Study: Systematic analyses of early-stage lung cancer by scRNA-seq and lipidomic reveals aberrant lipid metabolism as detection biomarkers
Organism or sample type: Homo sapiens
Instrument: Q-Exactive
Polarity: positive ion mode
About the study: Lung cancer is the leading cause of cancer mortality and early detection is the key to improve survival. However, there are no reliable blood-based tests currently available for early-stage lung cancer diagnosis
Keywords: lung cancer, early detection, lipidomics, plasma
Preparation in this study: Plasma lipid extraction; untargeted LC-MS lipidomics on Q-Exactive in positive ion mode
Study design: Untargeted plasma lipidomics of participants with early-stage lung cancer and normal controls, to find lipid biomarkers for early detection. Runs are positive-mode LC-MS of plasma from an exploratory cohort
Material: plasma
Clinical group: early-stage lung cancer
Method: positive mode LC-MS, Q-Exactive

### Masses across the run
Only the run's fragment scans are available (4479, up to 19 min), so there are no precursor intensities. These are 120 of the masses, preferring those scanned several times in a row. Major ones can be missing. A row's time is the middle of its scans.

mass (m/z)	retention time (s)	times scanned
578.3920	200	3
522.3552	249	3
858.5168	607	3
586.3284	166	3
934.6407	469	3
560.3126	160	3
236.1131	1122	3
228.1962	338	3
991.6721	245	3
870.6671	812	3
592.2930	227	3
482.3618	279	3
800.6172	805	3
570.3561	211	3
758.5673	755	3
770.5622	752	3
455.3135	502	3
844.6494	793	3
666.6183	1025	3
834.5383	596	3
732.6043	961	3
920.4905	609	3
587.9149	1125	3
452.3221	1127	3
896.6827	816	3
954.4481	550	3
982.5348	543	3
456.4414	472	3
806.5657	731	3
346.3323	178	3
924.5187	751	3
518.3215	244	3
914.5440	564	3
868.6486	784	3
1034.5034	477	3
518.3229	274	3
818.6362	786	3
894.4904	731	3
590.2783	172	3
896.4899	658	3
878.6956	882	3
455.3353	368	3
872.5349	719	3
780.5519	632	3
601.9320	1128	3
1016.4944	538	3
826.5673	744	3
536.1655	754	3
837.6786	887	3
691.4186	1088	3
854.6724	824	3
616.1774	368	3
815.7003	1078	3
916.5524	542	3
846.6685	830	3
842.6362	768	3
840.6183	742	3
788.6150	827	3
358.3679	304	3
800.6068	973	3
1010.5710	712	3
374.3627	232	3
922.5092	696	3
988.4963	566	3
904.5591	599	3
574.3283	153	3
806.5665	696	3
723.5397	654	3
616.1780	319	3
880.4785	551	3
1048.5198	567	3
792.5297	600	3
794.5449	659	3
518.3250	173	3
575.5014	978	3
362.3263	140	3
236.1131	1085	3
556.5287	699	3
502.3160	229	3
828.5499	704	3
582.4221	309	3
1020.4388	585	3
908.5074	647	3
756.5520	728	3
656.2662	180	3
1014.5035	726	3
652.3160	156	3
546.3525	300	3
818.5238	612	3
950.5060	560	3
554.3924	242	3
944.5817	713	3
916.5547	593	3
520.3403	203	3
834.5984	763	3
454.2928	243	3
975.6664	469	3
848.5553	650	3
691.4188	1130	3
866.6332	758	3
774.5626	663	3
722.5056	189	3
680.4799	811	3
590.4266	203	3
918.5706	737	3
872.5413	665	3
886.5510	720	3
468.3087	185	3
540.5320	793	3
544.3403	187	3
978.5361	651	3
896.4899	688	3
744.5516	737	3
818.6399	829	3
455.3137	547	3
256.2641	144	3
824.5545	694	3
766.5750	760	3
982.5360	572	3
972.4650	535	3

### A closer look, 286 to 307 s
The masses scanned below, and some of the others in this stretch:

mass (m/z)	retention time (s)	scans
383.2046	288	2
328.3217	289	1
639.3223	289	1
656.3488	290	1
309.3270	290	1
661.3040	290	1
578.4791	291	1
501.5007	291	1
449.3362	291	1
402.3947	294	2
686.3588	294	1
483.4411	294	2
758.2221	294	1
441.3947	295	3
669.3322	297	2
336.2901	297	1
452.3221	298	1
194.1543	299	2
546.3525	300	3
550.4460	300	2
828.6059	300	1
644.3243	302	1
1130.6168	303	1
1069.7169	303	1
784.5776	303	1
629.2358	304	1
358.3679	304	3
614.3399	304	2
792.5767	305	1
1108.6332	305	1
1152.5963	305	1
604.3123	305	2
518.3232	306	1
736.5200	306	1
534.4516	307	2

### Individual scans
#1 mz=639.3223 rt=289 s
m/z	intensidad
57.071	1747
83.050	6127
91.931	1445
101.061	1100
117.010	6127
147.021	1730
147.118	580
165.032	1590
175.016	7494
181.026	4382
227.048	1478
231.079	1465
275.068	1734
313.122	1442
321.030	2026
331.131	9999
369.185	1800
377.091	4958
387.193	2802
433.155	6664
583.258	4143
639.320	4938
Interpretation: Low-mass fragments fit 147.118 C11H15+, 57.071 C4H9+. No formula scored well. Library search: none.

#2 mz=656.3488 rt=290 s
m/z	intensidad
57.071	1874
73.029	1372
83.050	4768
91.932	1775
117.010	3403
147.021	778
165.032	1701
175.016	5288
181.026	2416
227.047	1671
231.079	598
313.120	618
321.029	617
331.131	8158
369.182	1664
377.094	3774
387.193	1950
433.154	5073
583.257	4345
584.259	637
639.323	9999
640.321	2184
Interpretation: Losses from the precursor: NH3 to 639.323. Low-mass fragments fit 73.029 C3H5O2+, 57.071 C4H9+. Ranked ion formulas (unconfirmed): C42H46N3O4+, score 0.25. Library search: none.

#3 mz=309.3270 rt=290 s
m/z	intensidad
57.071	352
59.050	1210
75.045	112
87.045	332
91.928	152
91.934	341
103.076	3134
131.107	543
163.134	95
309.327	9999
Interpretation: Low-mass fragments fit 87.045 C4H7O2+, 59.050 C3H7O+, 57.071 C4H9+. No formula scored well. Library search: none.

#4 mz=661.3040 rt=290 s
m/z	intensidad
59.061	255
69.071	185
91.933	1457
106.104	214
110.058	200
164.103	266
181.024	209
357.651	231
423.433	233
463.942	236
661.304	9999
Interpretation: Low-mass fragments fit 69.071 C5H9+, 59.061 C2H7N2+. No formula scored well. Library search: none.

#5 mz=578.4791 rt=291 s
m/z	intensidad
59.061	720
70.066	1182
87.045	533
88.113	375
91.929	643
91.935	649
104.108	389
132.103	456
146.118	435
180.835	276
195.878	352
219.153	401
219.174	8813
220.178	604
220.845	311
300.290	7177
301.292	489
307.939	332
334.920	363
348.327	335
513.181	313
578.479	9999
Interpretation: Low-mass fragments fit 87.045 C4H7O2+, 70.066 C4H8N+, 59.061 C2H7N2+. No formula scored well. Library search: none.

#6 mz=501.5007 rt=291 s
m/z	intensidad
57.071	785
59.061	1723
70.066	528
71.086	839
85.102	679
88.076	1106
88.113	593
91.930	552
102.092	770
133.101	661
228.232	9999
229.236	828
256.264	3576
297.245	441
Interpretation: Low-mass fragments fit 88.113 C5H14N+, 88.076 C4H10NO+, 85.102 C6H13+, 71.086 C5H11+, 70.066 C4H8N+, 59.061 C2H7N2+, 57.071 C4H9+. Ranked ion formulas (unconfirmed): C30H65N2O3+, score 0.17. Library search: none.

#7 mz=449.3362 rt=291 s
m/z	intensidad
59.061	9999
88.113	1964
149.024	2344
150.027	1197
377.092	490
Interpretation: Ranked ion formulas (unconfirmed): C26H45N2O4+, score 0.71. The first would be C26H44N2O4 as [M+H]+. If C26H45N2O4+: peaks explained: 149.024 C8H5O3+, 88.113 C5H14N+, 59.061 C2H7N2+. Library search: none.

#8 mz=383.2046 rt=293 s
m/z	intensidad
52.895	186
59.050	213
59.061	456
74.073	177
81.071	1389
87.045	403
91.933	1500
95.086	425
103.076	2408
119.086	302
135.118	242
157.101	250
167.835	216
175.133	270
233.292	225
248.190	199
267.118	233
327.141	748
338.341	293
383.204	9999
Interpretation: Likely Tributyl citrate, CCCCOC(=O)CC(O)(CC(=O)OCCCC)C(=O)OCCCC (C18H32O7, [M+Na]+). (p = 0.75). Class: Carboxylic acids and derivatives. This ion alone may not settle the call.
Annotated peaks:
383.204 precursor
327.141 C14H24NaO7+ loss of C4H8
175.133 C9H19O3+
157.101 C12H13+
135.118 C10H15+
119.086 C9H11+
103.076 C5H11O2+ from *C(=O)OCCCC
95.086 C7H11+
87.045 C4H7O2+
81.071 C6H9+
59.050 C3H7O+

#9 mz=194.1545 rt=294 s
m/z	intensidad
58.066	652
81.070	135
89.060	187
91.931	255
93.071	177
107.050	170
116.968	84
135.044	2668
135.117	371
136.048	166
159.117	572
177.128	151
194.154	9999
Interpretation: Ion C12H20NO+, likely [M+H]+ of C12H19NO; structure open.

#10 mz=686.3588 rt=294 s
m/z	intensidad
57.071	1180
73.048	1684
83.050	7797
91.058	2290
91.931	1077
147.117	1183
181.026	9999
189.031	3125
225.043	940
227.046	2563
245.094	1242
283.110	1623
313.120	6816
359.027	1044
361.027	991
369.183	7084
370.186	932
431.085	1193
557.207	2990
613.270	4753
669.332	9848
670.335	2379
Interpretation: Ion formula probably C34H58NO9P2+. (p = 0.67).
Annotated peaks:
669.332 C34H55O9P2+ loss of NH3
613.270 C30H47O9P2+ loss of C4H11N
557.207 C26H39O9P2+ loss of C8H19N
369.183 C19H30O5P+
313.120 C15H22O5P+
283.110 C14H20O4P+
245.094 C11H18O4P+
227.046 C10H12O4P+
189.031 C7H10O4P+
181.026 C5H10O5P+
147.117 C11H15+
83.050 C5H7O+
57.071 C4H9+

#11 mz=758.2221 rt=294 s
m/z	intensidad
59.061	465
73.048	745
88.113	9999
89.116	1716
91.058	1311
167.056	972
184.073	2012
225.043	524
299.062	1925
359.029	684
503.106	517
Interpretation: Reads as siloxane background ion. A better scan would help confirm this. (p = 0.93)

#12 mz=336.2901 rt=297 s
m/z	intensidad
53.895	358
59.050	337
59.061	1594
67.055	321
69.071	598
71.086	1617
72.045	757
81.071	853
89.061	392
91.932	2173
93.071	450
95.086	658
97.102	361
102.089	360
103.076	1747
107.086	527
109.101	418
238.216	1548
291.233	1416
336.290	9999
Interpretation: Ion formula probably C21H38NO2+. This spectrum alone may not be enough to confirm it. (p = 0.65).
Annotated peaks:
336.290 precursor
291.233 C19H31O2+ loss of C2H7N
238.216 C15H28NO+ loss of C6H10O
109.101 C8H13+
107.086 C8H11+
103.076 C5H11O2+
97.102 C7H13+
95.086 C7H11+
93.071 C7H9+
81.071 C6H9+
72.045 C3H6NO+
71.086 C5H11+
69.071 C5H9+
67.055 C5H7+
59.050 C3H7O+

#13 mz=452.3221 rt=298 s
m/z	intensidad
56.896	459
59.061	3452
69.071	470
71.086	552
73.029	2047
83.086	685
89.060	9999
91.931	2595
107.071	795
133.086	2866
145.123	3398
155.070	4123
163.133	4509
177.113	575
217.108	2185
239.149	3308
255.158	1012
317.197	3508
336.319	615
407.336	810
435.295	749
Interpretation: [M+NH4]+ of C22H42O8; probably Bis[2-(2-butoxyethoxy)ethyl] hexandioate, CCCCOCCOCCOC(=O)CCCCC(=O)OCCOCCOCCCC or a near isomer. (p = 0.88).
Ranked candidates for C22H42O8 [M+NH4]+:
Bis[2-(2-butoxyethoxy)ethyl] hexandioate, CCCCOCCOCCOC(=O)CCCCC(=O)OCCOCCOCCCC: 34%
bis[2-[2-(2-methylpropoxy)ethoxy]ethyl] hexanedioate, CC(C)COCCOCCOC(=O)CCCCC(=O)OCCOCCOCC(C)C: 4%
bis[2-(2-butoxyethoxy)ethyl] 2-propylpropanedioate, CCCCOCCOCCOC(=O)C(CCC)C(=O)OCCOCCOCCCC: 4%
none of these: 58%
Annotated peaks:
435.295 C22H43O8+ loss of NH3
239.149 C10H23O6+
217.108 C10H17O5+
177.113 C8H17O4+
163.133 C8H19O3+
155.070 C8H11O3+
145.123 C8H17O2+
133.086 C6H13O3+
107.071 C4H11O3+
89.060 C4H9O2+
83.086 C6H11+
73.029 C3H5O2+
71.086 C5H11+
69.071 C5H9+

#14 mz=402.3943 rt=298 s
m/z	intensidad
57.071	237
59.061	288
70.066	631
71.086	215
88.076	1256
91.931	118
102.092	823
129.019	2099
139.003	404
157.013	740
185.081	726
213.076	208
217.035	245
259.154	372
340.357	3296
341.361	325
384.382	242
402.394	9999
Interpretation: Low-mass fragments fit 88.076 C4H10NO+, 71.086 C5H11+, 70.066 C4H8N+, 59.061 C2H7N2+, 57.071 C4H9+. No formula scored well. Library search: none.

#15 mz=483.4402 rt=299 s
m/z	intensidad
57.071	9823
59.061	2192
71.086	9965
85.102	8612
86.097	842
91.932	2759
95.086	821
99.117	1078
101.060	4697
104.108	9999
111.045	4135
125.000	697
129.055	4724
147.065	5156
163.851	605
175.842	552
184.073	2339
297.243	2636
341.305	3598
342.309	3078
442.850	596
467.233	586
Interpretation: Ion C30H59O4+, likely [M+H]+ of C30H58O4; structure open. (p = 0.71). Class: Fatty Acyls. A better scan would help confirm this.
Annotated peaks:
341.305 C21H41O3+ loss of C9H18O
297.243 C18H33O3+ loss of C12H26O
147.065 C6H11O4+
129.055 C6H9O3+
111.045 C6H7O2+
101.060 C5H9O2+
99.117 C7H15+
95.086 C7H11+
85.102 C6H13+
71.086 C5H11+
57.071 C4H9+

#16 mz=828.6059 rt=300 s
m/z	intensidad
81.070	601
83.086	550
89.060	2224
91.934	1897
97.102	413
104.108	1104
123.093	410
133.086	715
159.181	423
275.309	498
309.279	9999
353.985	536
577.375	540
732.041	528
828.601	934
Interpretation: [M+NH4]+ of C42H82O14; a weak lead is CCCCCCCCC=CCCCCCCCC(=O)OCCOCCOCCOCCOCCOCCOCCOCCOCCOCCOCCOCCO or something close to it. A better scan would help confirm this. (p = 0.61).
Annotated peaks:
828.601 precursor
309.279 C20H37O2+
133.086 C6H13O3+
97.102 C7H13+
89.060 C4H9O2+
83.086 C6H11+
81.070 C6H9+

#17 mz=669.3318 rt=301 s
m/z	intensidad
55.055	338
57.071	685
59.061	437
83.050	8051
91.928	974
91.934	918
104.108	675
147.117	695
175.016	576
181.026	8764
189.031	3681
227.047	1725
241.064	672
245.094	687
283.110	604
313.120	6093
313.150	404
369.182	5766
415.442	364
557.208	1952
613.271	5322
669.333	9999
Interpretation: Ion C34H55O9P2+, likely [M+H]+ of C34H54O9P2; structure open. (p = 0.83).
Ranked candidates for C34H54O9P2 [M+H]+:
COP(=O)(OCC1(CO)COP(=O)(Oc2ccc(C(C)(C)C)cc2C(C)(C)C)OC1)Oc1ccc(C(C)(C)C)cc1C(C)(C)C (in silico): 19%
none of these: 81%
Annotated peaks:
669.333 precursor
613.271 C30H47O9P2+ loss of C4H8
557.208 C26H39O9P2+ loss of C8H16
369.182 C19H30O5P+
313.120 C15H22O5P+
283.110 C14H20O4P+
245.094 C11H18O4P+
241.064 C11H14O4P+
227.047 C10H12O4P+
189.031 C7H10O4P+
181.026 C5H10O5P+
175.016 C6H8O4P+
147.117 C11H15+
83.050 C5H7O+
57.071 C4H9+

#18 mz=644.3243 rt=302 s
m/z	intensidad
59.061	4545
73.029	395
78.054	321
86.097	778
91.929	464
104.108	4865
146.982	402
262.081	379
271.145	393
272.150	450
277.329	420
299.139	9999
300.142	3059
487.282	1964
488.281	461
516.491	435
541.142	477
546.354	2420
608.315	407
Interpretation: Low-mass fragments fit 104.108 C5H14NO+, 86.097 C5H12N+, 59.061 C2H7N2+. No formula scored well. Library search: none.

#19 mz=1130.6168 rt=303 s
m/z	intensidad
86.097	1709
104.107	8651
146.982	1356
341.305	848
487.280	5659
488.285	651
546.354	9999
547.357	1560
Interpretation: Low-mass fragments fit 104.107 C5H14NO+, 86.097 C5H12N+. No formula scored well. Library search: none.

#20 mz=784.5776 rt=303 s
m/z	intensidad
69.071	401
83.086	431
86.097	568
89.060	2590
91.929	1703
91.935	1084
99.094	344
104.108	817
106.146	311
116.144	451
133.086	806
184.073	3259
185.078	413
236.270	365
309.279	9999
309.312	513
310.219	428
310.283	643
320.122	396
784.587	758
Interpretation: Low-mass fragments fit 104.108 C5H14NO+, 89.060 C4H9O2+, 86.097 C5H12N+. No formula scored well. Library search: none.

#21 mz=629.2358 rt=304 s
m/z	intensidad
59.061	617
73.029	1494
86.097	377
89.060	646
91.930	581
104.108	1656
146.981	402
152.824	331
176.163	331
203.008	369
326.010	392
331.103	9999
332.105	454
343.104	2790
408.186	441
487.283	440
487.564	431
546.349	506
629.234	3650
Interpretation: Low-mass fragments fit 104.108 C5H14NO+, 89.060 C4H9O2+, 73.029 C3H5O2+, 59.061 C2H7N2+. No formula scored well. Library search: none.

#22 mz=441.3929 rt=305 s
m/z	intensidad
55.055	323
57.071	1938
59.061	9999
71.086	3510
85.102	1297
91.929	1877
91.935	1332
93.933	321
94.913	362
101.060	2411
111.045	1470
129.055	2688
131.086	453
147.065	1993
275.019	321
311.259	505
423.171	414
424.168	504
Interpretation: Ion C27H53O4+, likely [M+H]+ of C27H52O4; structure open. (p = 0.88). Class: Fatty Acyls.
Ranked candidates for C27H52O4 [M+H]+:
CCCCCCCCCCCCCOC(=O)CCCCC(=O)OCCCCCCCC (in silico): 14%
none of these: 86%
Annotated peaks:
311.259 C19H35O3+ loss of C8H18O
147.065 C6H11O4+
131.086 C10H11+
129.055 C6H9O3+
111.045 C6H7O2+
101.060 C5H9O2+
85.102 C6H13+
71.086 C5H11+
57.071 C4H9+

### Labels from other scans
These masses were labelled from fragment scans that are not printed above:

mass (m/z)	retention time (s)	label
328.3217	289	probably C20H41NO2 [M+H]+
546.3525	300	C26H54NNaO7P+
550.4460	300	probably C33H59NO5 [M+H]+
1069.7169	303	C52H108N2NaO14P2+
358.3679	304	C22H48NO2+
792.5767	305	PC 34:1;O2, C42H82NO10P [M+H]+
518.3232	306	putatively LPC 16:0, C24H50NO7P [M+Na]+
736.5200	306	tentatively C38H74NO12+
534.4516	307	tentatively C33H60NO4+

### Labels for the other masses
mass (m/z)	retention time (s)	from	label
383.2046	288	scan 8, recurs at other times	likely Tributyl citrate, C18H32O7 [M+Na]+, usually a lab contaminant (perhaps background, or a peak's tail)
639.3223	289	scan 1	not assigned
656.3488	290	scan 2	not assigned
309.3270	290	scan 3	not assigned
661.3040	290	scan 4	not assigned
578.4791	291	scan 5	not assigned
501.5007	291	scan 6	not assigned
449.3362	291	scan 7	not assigned
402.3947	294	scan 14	not assigned
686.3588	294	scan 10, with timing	probably [M+NH4]+ of the molecule that gives 669.3322 (C34H54O9P2)
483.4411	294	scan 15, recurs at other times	probably C30H58O4 [M+H]+ (perhaps background, or a peak's tail)
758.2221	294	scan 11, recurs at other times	probably a siloxane background ion (perhaps background, or a peak's tail)
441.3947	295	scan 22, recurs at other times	probably C27H52O4 [M+H]+ (perhaps background, or a peak's tail)
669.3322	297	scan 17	probably C34H54O9P2 [M+H]+
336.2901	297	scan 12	tentatively C21H38NO2+
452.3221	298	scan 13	likely Bis[2-(2-butoxyethoxy)ethyl] hexandioate or an isomer, C22H42O8 [M+NH4]+, usually a lab contaminant
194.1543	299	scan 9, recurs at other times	probably C12H19NO [M+H]+ (perhaps background, or a peak's tail)
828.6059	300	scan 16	tentatively CCCCCCCCC=CCCCCCCCC(=O)OCCOCCOCCOCCOCCOCCOCCOCCOCCOCCOCCOCCO or an isomer, C42H82O14 [M+NH4]+, usually a lab contaminant
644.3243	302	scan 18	not assigned
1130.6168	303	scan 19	not assigned
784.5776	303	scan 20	not assigned
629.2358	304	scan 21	not assigned
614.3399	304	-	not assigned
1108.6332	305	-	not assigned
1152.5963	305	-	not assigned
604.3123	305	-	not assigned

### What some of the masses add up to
- At 297 s, 2 masses probably come from one molecule, C34H54O9P2: 669.3322 [M+H]+ and 686.3588 [M+NH4]+.